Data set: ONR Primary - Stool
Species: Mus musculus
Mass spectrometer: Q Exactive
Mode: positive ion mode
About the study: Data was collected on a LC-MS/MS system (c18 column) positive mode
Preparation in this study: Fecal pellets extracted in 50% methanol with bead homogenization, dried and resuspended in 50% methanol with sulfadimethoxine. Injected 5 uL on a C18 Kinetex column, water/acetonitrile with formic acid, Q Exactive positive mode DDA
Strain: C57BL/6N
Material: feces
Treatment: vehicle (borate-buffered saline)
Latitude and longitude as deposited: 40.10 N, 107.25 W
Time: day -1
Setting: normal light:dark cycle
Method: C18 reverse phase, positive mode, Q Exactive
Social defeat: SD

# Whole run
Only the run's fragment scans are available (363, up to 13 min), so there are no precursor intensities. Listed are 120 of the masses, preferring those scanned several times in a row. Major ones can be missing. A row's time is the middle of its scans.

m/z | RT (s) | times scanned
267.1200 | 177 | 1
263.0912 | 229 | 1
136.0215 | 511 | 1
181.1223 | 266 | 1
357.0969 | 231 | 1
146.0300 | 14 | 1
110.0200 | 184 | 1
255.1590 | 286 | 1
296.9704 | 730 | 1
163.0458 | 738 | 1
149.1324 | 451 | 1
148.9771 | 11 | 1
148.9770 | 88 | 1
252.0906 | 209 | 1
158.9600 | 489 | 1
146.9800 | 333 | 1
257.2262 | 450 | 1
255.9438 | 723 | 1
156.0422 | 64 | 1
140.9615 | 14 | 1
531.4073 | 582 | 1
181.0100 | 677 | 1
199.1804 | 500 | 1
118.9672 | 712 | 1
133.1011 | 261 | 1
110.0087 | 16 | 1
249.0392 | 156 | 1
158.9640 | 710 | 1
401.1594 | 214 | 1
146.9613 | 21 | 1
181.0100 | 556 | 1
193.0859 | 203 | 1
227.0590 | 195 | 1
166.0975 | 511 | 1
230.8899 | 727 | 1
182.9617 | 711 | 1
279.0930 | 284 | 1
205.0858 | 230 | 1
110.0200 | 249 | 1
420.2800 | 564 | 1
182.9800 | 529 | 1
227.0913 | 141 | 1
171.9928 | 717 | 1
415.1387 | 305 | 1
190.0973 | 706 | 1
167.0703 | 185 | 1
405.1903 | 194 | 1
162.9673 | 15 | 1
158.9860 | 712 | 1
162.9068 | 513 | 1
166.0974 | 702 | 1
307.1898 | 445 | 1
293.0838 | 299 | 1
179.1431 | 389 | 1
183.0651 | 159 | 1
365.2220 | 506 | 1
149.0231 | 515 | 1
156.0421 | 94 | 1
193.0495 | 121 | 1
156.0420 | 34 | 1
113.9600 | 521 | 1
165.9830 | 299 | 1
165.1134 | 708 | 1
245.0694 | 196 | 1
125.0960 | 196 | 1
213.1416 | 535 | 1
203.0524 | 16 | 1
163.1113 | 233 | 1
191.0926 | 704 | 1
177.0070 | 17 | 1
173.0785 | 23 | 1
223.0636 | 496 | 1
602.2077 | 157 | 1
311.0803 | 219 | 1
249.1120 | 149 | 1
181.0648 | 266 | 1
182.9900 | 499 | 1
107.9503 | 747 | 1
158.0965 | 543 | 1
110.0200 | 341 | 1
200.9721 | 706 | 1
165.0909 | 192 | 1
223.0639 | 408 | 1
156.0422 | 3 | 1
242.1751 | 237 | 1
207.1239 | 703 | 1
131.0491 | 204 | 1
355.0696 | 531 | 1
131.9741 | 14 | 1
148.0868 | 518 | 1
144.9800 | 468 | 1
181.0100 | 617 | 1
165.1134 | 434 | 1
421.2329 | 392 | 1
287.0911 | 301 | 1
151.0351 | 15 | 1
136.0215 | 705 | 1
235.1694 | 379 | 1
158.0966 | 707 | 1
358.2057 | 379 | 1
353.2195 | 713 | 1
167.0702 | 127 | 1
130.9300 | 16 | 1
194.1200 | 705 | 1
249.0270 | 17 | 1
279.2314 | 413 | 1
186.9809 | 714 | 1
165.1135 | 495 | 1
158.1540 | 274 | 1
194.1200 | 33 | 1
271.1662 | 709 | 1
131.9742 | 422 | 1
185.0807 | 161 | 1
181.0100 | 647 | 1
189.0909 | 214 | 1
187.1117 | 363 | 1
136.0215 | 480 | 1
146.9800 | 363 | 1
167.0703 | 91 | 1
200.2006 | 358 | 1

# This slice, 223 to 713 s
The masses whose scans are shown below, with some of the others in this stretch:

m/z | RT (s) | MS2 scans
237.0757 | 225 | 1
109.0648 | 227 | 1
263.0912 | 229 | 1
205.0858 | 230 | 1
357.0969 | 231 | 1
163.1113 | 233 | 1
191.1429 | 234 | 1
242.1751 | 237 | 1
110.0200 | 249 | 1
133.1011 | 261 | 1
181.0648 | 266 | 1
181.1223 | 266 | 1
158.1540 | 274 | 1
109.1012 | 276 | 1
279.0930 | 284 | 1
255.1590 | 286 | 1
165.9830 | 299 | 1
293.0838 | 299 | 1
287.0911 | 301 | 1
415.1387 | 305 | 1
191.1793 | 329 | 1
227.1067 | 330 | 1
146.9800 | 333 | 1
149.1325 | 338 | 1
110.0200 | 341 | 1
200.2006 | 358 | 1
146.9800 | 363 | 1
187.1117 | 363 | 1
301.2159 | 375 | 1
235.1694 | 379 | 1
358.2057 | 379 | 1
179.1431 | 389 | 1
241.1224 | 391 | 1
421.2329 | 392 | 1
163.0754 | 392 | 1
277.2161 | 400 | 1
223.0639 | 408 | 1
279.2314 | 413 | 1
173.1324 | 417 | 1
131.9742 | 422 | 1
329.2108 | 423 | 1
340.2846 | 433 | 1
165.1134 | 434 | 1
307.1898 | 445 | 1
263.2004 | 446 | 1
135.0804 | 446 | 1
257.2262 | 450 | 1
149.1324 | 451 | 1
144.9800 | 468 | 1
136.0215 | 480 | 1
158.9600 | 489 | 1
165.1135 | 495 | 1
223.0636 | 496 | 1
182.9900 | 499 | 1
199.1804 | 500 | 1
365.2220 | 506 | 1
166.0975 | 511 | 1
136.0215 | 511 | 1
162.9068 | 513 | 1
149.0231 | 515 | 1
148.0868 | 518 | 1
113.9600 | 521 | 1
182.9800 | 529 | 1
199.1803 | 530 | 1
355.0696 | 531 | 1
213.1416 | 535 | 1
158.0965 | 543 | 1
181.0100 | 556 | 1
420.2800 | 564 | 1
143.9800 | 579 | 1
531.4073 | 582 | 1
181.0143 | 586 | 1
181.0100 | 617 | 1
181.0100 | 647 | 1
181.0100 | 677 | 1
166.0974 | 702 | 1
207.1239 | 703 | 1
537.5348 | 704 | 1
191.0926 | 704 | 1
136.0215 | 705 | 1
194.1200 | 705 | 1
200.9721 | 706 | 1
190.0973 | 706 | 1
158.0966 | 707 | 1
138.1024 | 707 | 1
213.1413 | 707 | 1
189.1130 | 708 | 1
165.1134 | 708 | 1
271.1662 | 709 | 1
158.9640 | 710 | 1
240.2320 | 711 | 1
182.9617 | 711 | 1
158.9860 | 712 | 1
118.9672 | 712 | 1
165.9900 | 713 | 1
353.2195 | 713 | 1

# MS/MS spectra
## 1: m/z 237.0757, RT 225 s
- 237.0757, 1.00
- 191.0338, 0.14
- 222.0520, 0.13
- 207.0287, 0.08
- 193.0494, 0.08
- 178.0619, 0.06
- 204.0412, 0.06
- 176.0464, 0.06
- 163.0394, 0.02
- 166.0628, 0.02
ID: Level 3: C12H12O5 | [M+H]+ | 6,7,8-trimethoxychromen-2-one or isomer | COc1cc2ccc(=O)oc2c(OC)c1OC Ambiguous: 5,6,7-Trimethoxycoumarin (COc1cc2oc(=O)ccc2c(OC)c1OC) fits too. Compound class: Phenylpropanoids and polyketides / Coumarins and derivatives.
Assigned peaks:
237.0757 C12H13O5+ precursor
222.0520 C11H10O5+•
207.0287 C10H7O5+
204.0412 C11H8O4+•
193.0494 C10H9O4+
191.0338 C10H7O4+
178.0619 C10H10O3+•
176.0464 C10H8O3+•
166.0628 C9H10O3+•
163.0394 C9H7O3+

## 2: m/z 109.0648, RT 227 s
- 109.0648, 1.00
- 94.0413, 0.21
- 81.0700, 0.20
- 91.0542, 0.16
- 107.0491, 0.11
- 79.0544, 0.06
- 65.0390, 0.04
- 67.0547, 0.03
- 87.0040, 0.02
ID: Ion C7H9O+, likely [M+H]+ of C7H8O; structure open. Estimated probability 0.98.
Chance of each structure for C7H8O [M+H]+:
O-Cresol, Cc1ccccc1O (40%)
p-cresol, Cc1ccc(O)cc1 (6%)
Cc1cccc(O)c1 (4%)
something else (50%)
Assigned peaks:
109.0648 C7H9O+ precursor
94.0413 C6H6O+•
91.0542 C7H7+
81.0700 C6H9+
79.0544 C6H7+
67.0547 C5H7+
65.0390 C5H5+

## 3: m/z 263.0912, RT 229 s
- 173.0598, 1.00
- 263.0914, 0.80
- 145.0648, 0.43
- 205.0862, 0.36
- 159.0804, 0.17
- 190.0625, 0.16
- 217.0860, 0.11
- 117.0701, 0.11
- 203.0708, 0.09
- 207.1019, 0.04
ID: The ion is C14H15O5+. Estimated probability 1.00.
Assigned peaks:
263.0914 C14H15O5+ precursor
217.0860 C13H13O3+
207.1019 C12H15O3+
205.0862 C12H13O3+
203.0708 C12H11O3+
190.0625 C11H10O3+•
173.0598 C11H9O2+
159.0804 C11H11O+
145.0648 C10H9O+
117.0701 C9H9+

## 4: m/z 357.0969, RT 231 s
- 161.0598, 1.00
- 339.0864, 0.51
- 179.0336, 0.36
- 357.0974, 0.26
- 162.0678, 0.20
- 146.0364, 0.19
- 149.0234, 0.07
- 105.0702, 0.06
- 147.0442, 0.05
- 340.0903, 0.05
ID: Ion C19H17O7+, likely [M+H]+ of C19H16O7; structure open. Estimated probability 0.97.
Chance of each structure for C19H16O7 [M+H]+:
COc1cc(C2Oc3cc4ccc(=O)oc4cc3OC2CO)ccc1O (6%)
Isodaphneticin, COc1cc(C2Oc3ccc4ccc(=O)oc4c3OC2CO)ccc1O (5%)
something else (89%)
Assigned peaks:
357.0974 C19H17O7+ precursor
339.0864 C19H15O6+
179.0336 C9H7O4+
162.0678 C10H10O2+•
161.0598 C10H9O2+
149.0234 C8H5O3+
147.0442 C9H7O2+
146.0364 C9H6O2+•
105.0702 C8H9+

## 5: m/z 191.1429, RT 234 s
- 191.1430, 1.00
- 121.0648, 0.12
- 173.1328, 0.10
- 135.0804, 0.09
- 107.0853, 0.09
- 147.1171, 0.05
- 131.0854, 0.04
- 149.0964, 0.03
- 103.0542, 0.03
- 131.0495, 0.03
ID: Ion C13H19O+, likely [M+H]+ of C13H18O; structure open. Estimated probability 0.80. Likely class: Organooxygen compounds.
Chance of each structure for C13H18O [M+H]+:
4-[(E)-but-2-enylidene]-3,5,5-trimethylcyclohex-2-en-1-one, CC=CC=C1C(C)=CC(=O)CC1(C)C (23%)
something else (77%)
Assigned peaks:
191.1430 C13H19O+ precursor
173.1328 C13H17+
149.0964 C10H13O+
147.1171 C11H15+
135.0804 C9H11O+
131.0854 C10H11+
121.0648 C8H9O+
107.0853 C8H11+
103.0542 C8H7+

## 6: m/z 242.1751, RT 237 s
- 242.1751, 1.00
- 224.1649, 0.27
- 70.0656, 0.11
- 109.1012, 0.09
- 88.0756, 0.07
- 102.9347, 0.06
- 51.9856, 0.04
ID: The ion is C13H24NO3+. Estimated probability 1.00.
Assigned peaks:
242.1751 C13H24NO3+ precursor
224.1649 C13H22NO2+
109.1012 C8H13+
88.0756 C4H10NO+
70.0656 C4H8N+

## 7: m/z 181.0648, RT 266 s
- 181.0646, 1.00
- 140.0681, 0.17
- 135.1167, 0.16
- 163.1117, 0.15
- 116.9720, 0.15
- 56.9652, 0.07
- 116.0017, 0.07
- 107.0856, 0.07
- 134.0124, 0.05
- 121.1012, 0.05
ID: Low-mass fragments fit 107.0856 C8H11+. No formula scored well. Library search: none.

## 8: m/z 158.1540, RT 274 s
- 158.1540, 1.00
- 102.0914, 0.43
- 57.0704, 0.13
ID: Ion C9H20NO+, likely [M+H]+ of C9H19NO; structure open. Estimated probability 0.97.
Assigned peaks:
158.1540 C9H20NO+ precursor
102.0914 C5H12NO+
57.0704 C4H9+

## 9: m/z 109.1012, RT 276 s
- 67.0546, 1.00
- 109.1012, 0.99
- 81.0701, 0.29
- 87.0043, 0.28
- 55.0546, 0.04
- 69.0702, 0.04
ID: The ion is C8H13+. Estimated probability 1.00.
Assigned peaks:
109.1012 C8H13+ precursor
81.0701 C6H9+
69.0702 C5H9+
67.0546 C5H7+
55.0546 C4H7+

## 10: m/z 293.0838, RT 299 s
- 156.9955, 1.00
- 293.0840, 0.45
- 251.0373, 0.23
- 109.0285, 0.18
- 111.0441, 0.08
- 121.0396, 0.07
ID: Best structure, with high confidence: 4-((4-Isopropoxyphenyl)sulfonyl)phenol, CC(C)Oc1ccc(S(=O)(=O)c2ccc(O)cc2)cc1 (C15H16O4S, [M+H]+). Estimated probability 0.91. Likely class: Benzene and substituted derivatives.
Chance of each structure for C15H16O4S [M+H]+:
4-((4-Isopropoxyphenyl)sulfonyl)phenol, CC(C)Oc1ccc(S(=O)(=O)c2ccc(O)cc2)cc1 (91%)
something else (9%)
Assigned peaks:
293.0840 C15H17O4S+ precursor
251.0373 C12H11O4S+
156.9955 C6H5O3S+
111.0441 C6H7O2+
109.0285 C6H5O2+

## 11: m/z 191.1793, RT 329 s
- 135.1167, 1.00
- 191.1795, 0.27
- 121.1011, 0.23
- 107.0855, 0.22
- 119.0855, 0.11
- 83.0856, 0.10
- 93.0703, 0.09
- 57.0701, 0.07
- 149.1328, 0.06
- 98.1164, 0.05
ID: The ion is C14H23+. Estimated probability 1.00.
Assigned peaks:
191.1795 C14H23+ precursor
149.1328 C11H17+
135.1167 C10H15+
121.1011 C9H13+
119.0855 C9H11+
107.0855 C8H11+
93.0703 C7H9+
83.0856 C6H11+
57.0701 C4H9+

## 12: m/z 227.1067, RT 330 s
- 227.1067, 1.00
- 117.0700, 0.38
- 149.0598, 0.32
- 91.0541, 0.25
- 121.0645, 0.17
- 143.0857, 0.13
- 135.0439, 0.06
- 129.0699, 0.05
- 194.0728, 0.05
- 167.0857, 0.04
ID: The ion is C15H15O2+. Estimated probability 1.00.
Assigned peaks:
227.1067 C15H15O2+ precursor
194.0728 C14H10O+•
167.0857 C13H11+
149.0598 C9H9O2+
143.0857 C11H11+
135.0439 C8H7O2+
129.0699 C10H9+
121.0645 C8H9O+
117.0700 C9H9+
91.0541 C7H7+

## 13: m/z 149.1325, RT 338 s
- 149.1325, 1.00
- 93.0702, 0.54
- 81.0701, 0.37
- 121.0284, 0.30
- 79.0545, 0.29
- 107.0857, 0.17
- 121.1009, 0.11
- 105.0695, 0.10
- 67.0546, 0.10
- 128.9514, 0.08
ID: The ion is C11H17+. Estimated probability 1.00.
Assigned peaks:
149.1325 C11H17+ precursor
121.1009 C9H13+
107.0857 C8H11+
105.0695 C8H9+
93.0702 C7H9+
81.0701 C6H9+
79.0545 C6H7+
67.0546 C5H7+

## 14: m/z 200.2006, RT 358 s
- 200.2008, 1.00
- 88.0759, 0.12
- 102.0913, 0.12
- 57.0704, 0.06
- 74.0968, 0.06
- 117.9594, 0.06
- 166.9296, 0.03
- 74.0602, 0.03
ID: Ion C12H26NO+, likely [M+H]+ of C12H25NO; structure open. Estimated probability 0.97. Likely class: Fatty Acyls.
Chance of each structure for C12H25NO [M+H]+:
N,N-diethyloctanamide, CCCCCCCC(=O)N(CC)CC (9%)
Dodecanamide, CCCCCCCCCCCC(N)=O (7%)
something else (84%)
Assigned peaks:
200.2008 C12H26NO+ precursor
102.0913 C5H12NO+
88.0759 C4H10NO+
74.0968 C4H12N+
74.0602 C3H8NO+
57.0704 C4H9+

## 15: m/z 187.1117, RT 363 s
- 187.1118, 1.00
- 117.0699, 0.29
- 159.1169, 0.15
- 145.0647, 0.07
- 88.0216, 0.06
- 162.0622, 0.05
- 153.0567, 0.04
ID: The ion is C13H15O+. Estimated probability 1.00.
Assigned peaks:
187.1118 C13H15O+ precursor
159.1169 C12H15+
145.0647 C10H9O+
117.0699 C9H9+

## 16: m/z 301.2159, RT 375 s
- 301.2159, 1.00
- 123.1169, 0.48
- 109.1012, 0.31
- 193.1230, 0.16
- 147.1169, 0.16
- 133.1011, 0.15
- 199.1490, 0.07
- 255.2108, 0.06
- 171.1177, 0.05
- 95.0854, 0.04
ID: The ion is C20H29O2+. Estimated probability 1.00. Likely class: Prenol lipids.
Assigned peaks:
301.2159 C20H29O2+ precursor
255.2108 C19H27+
199.1490 C15H19+
193.1230 C12H17O2+
171.1177 C13H15+
147.1169 C11H15+
133.1011 C10H13+
123.1169 C9H15+
109.1012 C8H13+
95.0854 C7H11+

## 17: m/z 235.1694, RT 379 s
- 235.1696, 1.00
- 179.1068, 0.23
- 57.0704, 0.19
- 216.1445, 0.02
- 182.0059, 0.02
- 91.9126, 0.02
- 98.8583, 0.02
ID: Ion C15H23O2+, likely [M+H]+ of C15H22O2; structure open. Estimated probability 0.95.
Chance of each structure for C15H22O2 [M+H]+:
3,5-Ditert-butyl-4-hydroxybenzaldehyde, CC(C)(C)c1cc(C=O)cc(C(C)(C)C)c1O (30%)
3,5-Di-tert-butylsalicylaldehyde, CC(C)(C)c1cc(C=O)c(O)c(C(C)(C)C)c1 (6%)
1-(4-butoxyphenyl)pentan-1-one, CCCCOc1ccc(C(=O)CCCC)cc1 (4%)
something else (60%)
Assigned peaks:
235.1696 C15H23O2+ precursor
179.1068 C11H15O2+
57.0704 C4H9+

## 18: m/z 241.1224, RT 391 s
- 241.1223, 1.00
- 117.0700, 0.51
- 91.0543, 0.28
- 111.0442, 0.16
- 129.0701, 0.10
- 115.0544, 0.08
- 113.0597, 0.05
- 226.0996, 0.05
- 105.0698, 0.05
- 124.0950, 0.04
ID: The ion is C16H17O2+. Estimated probability 1.00.
Assigned peaks:
241.1223 C16H17O2+ precursor
129.0701 C10H9+
117.0700 C9H9+
115.0544 C9H7+
113.0597 C6H9O2+
111.0442 C6H7O2+
105.0698 C8H9+
91.0543 C7H7+

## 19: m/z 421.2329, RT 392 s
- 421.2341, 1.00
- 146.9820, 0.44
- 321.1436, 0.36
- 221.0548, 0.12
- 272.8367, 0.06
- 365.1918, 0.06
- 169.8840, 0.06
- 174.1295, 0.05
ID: Ion C18H39NaO7P+, likely [M+Na]+ of C18H39O7P; structure open. Estimated probability 0.97. Likely class: Organic phosphoric acids and derivatives.
Chance of each structure for C18H39O7P [M+Na]+:
Tri(butoxyethyl)phosphate, CCCCOCCOP(=O)(OCCOCCCC)OCCOCCCC (17%)
something else (83%)
Assigned peaks:
421.2341 C18H39NaO7P+ precursor
321.1436 C12H27NaO6P+
221.0548 C6H15NaO5P+
146.9820 C2H5NaO4P+

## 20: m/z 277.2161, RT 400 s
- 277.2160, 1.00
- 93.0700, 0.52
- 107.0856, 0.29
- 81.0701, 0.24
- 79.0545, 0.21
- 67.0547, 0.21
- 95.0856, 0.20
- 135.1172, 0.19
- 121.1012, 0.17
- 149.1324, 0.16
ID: The ion is C18H29O2+. Estimated probability 1.00.
Assigned peaks:
277.2160 C18H29O2+ precursor
149.1324 C11H17+
135.1172 C10H15+
121.1012 C9H13+
107.0856 C8H11+
95.0856 C7H11+
93.0700 C7H9+
81.0701 C6H9+
79.0545 C6H7+
67.0547 C5H7+

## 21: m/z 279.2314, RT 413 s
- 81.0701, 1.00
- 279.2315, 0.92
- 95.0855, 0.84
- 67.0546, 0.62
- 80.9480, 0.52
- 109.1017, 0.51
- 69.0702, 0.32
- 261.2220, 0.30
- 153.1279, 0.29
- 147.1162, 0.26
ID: The ion is C18H31O2+. Estimated probability 1.00. Likely class: Fatty Acyls.
Assigned peaks:
279.2315 C18H31O2+ precursor
261.2220 C18H29O+
153.1279 C10H17O+
147.1162 C11H15+
109.1017 C8H13+
95.0855 C7H11+
81.0701 C6H9+
69.0702 C5H9+
67.0546 C5H7+

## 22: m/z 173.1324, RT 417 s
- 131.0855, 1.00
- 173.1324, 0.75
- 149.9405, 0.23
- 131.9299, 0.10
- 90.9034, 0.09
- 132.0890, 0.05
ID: The ion is C13H17+. Estimated probability 0.91.
Assigned peaks:
173.1324 C13H17+ precursor
131.0855 C10H11+

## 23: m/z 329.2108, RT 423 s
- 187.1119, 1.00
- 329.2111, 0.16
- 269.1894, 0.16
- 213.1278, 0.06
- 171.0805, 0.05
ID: The ion is C21H29O3+. Estimated probability 1.00. Likely class: Prenol lipids.
Assigned peaks:
329.2111 C21H29O3+ precursor
269.1894 C19H25O+
213.1278 C15H17O+
187.1119 C13H15O+
171.0805 C12H11O+

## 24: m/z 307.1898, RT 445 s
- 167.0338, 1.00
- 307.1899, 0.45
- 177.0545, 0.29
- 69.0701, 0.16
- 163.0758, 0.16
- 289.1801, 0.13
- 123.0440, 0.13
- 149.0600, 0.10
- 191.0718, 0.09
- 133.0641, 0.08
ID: The ion is C18H27O4+. Estimated probability 0.99.
Assigned peaks:
307.1899 C18H27O4+ precursor
289.1801 C18H25O3+
177.0545 C10H9O3+
167.0338 C8H7O4+
163.0758 C10H11O2+
149.0600 C9H9O2+
133.0641 C9H9O+
123.0440 C7H7O2+
69.0701 C5H9+

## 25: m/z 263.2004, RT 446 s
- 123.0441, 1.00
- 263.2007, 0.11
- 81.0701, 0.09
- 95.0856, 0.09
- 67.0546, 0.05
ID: The ion is C17H27O2+. Estimated probability 0.98.
Assigned peaks:
263.2007 C17H27O2+ precursor
123.0441 C7H7O2+
95.0856 C7H11+
81.0701 C6H9+
67.0546 C5H7+

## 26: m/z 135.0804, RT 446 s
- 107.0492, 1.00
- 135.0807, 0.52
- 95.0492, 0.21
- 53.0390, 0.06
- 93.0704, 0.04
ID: The ion is C9H11O+. Estimated probability 1.00. Likely class: Phenol ethers.
Assigned peaks:
135.0807 C9H11O+ precursor
107.0492 C7H7O+
95.0492 C6H7O+
93.0704 C7H9+
53.0390 C4H5+

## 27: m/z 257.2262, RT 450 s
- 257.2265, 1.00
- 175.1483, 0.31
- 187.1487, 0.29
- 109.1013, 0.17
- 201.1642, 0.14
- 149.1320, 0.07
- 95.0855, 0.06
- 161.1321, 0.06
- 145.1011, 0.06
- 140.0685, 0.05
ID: The ion is C19H29+. Estimated probability 1.00.
Assigned peaks:
257.2265 C19H29+ precursor
201.1642 C15H21+
187.1487 C14H19+
175.1483 C13H19+
161.1321 C12H17+
149.1320 C11H17+
145.1011 C11H13+
109.1013 C8H13+
95.0855 C7H11+

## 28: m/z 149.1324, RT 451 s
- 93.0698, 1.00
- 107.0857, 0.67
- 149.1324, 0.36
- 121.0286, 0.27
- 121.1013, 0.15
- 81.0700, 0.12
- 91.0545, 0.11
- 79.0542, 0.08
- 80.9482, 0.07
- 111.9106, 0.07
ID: The ion is C11H17+. Estimated probability 1.00.
Assigned peaks:
149.1324 C11H17+ precursor
121.1013 C9H13+
107.0857 C8H11+
93.0698 C7H9+
91.0545 C7H7+
81.0700 C6H9+
79.0542 C6H7+

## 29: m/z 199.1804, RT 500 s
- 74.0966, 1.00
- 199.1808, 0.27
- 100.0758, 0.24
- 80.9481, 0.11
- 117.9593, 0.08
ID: Ion C11H23N2O+, likely [M+H]+ of C11H22N2O; structure open. Estimated probability 0.98. Likely class: Organic carbonic acids and derivatives.
Chance of each structure for C11H22N2O [M+H]+:
3-cyclohexyl-1,1-diethylurea, CCN(CC)C(=O)NC1CCCCC1 (27%)
something else (73%)
Assigned peaks:
199.1808 C11H23N2O+ precursor
100.0758 C5H10NO+
74.0966 C4H12N+

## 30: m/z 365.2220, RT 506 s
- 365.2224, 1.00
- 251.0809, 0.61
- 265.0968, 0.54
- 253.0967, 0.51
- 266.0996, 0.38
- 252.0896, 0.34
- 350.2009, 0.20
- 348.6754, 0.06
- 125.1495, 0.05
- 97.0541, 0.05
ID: Ion C23H29N2O2+, likely [M+H]+ of C23H28N2O2; structure open. Estimated probability 0.99. Likely class: Anthracenes.
Chance of each structure for C23H28N2O2 [M+H]+:
1-(methylamino)-4-(octylamino)anthracene-9,10-dione, CCCCCCCCNc1ccc(NC)c2c1C(=O)c1ccccc1C2=O (47%)
1-(2-ethylhexylamino)-4-(methylamino)anthracene-9,10-dione, CCCCC(CC)CNc1ccc(NC)c2c1C(=O)c1ccccc1C2=O (18%)
something else (35%)
Assigned peaks:
365.2224 C23H29N2O2+ precursor
265.0968 C16H13N2O2+
253.0967 C15H13N2O2+
252.0896 C15H12N2O2+•
251.0809 C15H11N2O2+

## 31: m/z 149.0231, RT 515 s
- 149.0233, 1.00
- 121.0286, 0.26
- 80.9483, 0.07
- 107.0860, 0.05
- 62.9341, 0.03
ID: The ion is C8H5O3+. Estimated probability 0.93.
Assigned peaks:
149.0233 C8H5O3+ precursor
121.0286 C7H5O2+

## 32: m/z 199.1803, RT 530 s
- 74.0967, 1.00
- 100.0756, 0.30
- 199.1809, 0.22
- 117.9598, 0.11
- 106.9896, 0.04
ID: Ion C11H23N2O+, likely [M+H]+ of C11H22N2O; structure open. Estimated probability 0.98. Likely class: Organic carbonic acids and derivatives.
Chance of each structure for C11H22N2O [M+H]+:
3-cyclohexyl-1,1-diethylurea, CCN(CC)C(=O)NC1CCCCC1 (27%)
something else (73%)
Assigned peaks:
199.1809 C11H23N2O+ precursor
100.0756 C5H10NO+
74.0967 C4H12N+

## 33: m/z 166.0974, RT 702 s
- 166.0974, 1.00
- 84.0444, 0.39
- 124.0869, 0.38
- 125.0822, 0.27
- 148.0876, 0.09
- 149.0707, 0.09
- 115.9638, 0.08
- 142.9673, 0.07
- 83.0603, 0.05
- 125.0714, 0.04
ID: The ion is C8H12N3O+. Estimated probability 1.00.
Assigned peaks:
166.0974 C8H12N3O+ precursor
149.0707 C8H9N2O+
148.0876 C8H10N3+
125.0714 C6H9N2O+
124.0869 C6H10N3+
84.0444 C4H6NO+
83.0603 C4H7N2+

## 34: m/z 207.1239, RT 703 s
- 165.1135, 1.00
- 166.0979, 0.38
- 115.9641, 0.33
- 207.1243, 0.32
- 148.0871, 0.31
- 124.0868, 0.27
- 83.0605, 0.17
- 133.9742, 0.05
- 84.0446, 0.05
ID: The ion is C10H15N4O+. Estimated probability 0.95.
Assigned peaks:
207.1243 C10H15N4O+ precursor
166.0979 C8H12N3O+
165.1135 C8H13N4+
148.0871 C8H10N3+
124.0868 C6H10N3+
84.0446 C4H6NO+
83.0605 C4H7N2+

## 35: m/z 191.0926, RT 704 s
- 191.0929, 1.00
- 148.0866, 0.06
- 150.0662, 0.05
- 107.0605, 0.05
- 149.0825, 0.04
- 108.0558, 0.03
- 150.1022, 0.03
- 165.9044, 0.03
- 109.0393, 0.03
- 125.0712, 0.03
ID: The ion is C9H11N4O+. Estimated probability 1.00.
Assigned peaks:
191.0929 C9H11N4O+ precursor
150.0662 C7H8N3O+
149.0825 C7H9N4+
148.0866 C8H10N3+
125.0712 C6H9N2O+
109.0393 C5H5N2O+
108.0558 C5H6N3+
107.0605 C6H7N2+

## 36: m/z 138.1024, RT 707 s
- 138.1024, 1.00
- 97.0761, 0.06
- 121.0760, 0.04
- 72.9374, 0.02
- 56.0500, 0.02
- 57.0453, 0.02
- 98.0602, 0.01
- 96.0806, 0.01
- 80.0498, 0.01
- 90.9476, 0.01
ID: The ion is C7H12N3+. Estimated probability 0.99.
Assigned peaks:
138.1024 C7H12N3+ precursor
121.0760 C7H9N2+
97.0761 C5H9N2+
96.0806 C6H10N+
80.0498 C5H6N+
57.0453 C2H5N2+
56.0500 C3H6N+

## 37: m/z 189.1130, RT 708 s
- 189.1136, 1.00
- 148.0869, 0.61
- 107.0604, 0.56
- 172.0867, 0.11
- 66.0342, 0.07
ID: The ion is C10H13N4+. Estimated probability 0.99.
Assigned peaks:
189.1136 C10H13N4+ precursor
172.0867 C10H10N3+
148.0869 C8H10N3+
107.0604 C6H7N2+
66.0342 C4H4N+

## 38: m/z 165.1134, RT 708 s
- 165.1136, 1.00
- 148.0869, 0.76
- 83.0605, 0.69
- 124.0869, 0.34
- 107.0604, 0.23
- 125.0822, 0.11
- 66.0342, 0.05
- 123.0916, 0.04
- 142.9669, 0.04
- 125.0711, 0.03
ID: The ion is C8H13N4+. Estimated probability 1.00.
Assigned peaks:
165.1136 C8H13N4+ precursor
148.0869 C8H10N3+
125.0822 C5H9N4+
124.0869 C6H10N3+
123.0916 C7H11N2+
107.0604 C6H7N2+
83.0605 C4H7N2+
66.0342 C4H4N+

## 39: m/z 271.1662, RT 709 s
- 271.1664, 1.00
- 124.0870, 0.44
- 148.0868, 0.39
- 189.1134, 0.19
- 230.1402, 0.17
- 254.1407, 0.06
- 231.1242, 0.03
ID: Ion formula probably C14H19N6+. Estimated probability 0.58.
Assigned peaks:
271.1664 C14H19N6+ precursor
254.1407 C14H16N5+
230.1402 C12H16N5+
189.1134 C10H13N4+
148.0868 C8H10N3+
124.0870 C6H10N3+

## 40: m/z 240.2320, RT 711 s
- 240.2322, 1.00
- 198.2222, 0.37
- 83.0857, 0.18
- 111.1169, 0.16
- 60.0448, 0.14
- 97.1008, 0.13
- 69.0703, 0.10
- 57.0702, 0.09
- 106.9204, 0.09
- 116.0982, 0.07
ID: The ion is C15H30NO+. Estimated probability 1.00.
Assigned peaks:
240.2322 C15H30NO+ precursor
198.2222 C13H28N+
111.1169 C8H15+
97.1008 C7H13+
83.0857 C6H11+
69.0703 C5H9+
60.0448 C2H6NO+
57.0702 C4H9+

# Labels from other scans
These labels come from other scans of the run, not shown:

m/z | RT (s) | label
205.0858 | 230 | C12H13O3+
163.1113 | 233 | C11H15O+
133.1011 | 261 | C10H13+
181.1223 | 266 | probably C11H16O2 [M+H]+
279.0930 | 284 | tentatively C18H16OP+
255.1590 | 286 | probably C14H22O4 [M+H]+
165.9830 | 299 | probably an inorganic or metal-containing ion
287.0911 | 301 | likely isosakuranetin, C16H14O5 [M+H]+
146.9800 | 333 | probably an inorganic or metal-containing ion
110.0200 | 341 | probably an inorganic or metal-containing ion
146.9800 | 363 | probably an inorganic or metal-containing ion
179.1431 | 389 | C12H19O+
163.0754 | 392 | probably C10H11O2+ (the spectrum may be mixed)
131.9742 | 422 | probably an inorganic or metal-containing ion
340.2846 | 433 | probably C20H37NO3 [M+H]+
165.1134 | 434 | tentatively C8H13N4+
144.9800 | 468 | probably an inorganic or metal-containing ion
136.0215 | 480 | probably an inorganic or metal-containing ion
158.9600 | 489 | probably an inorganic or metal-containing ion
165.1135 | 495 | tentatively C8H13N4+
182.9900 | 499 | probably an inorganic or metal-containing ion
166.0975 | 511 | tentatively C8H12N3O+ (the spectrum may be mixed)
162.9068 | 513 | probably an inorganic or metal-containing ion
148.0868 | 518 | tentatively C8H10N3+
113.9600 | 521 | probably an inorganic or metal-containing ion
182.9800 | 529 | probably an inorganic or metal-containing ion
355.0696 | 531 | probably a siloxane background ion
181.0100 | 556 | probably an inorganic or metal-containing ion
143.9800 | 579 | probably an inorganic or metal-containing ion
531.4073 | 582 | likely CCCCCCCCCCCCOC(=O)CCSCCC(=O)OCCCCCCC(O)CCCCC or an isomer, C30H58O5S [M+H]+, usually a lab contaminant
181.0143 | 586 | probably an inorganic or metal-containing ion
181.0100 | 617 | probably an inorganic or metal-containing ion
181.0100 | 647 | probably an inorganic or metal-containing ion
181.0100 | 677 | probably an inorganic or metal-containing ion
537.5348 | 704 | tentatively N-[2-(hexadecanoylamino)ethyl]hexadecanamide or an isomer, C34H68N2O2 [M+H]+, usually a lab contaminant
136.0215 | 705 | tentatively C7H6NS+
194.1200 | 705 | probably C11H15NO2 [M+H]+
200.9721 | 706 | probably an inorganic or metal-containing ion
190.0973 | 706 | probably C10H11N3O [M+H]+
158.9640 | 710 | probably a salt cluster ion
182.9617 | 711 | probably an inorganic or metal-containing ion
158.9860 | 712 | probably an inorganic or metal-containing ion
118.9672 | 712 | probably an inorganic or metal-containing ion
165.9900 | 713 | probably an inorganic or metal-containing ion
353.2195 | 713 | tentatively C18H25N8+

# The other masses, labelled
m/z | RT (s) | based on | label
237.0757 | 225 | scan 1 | tentatively 6,7,8-trimethoxychromen-2-one or an isomer, C12H12O5 [M+H]+
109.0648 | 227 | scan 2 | probably C7H8O [M+H]+
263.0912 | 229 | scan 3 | C14H15O5+
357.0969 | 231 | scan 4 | probably C19H16O7 [M+H]+
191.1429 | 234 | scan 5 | probably C13H18O [M+H]+
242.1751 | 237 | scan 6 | C13H24NO3+
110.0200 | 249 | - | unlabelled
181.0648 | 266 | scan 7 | unlabelled
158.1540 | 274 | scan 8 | probably C9H19NO [M+H]+
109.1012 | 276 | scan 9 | C8H13+
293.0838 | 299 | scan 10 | 4-((4-Isopropoxyphenyl)sulfonyl)phenol, C15H16O4S [M+H]+, usually a lab contaminant
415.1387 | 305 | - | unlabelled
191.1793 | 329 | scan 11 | C14H23+
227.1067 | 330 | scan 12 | C15H15O2+
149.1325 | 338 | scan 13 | C11H17+
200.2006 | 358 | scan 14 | probably C12H25NO [M+H]+
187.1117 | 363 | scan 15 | C13H15O+
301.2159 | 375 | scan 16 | C20H29O2+
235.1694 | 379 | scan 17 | probably C15H22O2 [M+H]+
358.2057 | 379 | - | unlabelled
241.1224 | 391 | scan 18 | C16H17O2+
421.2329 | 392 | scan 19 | probably C18H39O7P [M+Na]+
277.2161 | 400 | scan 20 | C18H29O2+
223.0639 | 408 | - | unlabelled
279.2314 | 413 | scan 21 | C18H31O2+
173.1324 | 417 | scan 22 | C13H17+
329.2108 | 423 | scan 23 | C21H29O3+
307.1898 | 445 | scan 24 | C18H27O4+
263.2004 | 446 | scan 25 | C17H27O2+
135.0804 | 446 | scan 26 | C9H11O+
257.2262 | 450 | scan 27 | C19H29+
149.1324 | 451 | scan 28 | C11H17+
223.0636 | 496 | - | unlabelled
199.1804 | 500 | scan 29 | probably C11H22N2O [M+H]+
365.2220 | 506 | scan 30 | probably C23H28N2O2 [M+H]+
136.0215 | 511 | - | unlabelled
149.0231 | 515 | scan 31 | C8H5O3+
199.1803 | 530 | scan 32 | probably C11H22N2O [M+H]+
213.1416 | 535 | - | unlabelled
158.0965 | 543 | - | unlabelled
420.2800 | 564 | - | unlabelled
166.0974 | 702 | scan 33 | C8H12N3O+
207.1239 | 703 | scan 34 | C10H15N4O+
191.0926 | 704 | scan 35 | C9H11N4O+
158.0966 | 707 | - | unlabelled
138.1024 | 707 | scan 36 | C7H12N3+
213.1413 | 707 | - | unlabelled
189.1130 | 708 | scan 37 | C10H13N4+
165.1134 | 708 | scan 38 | C8H13N4+
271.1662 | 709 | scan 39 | tentatively C14H19N6+
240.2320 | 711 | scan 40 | C15H30NO+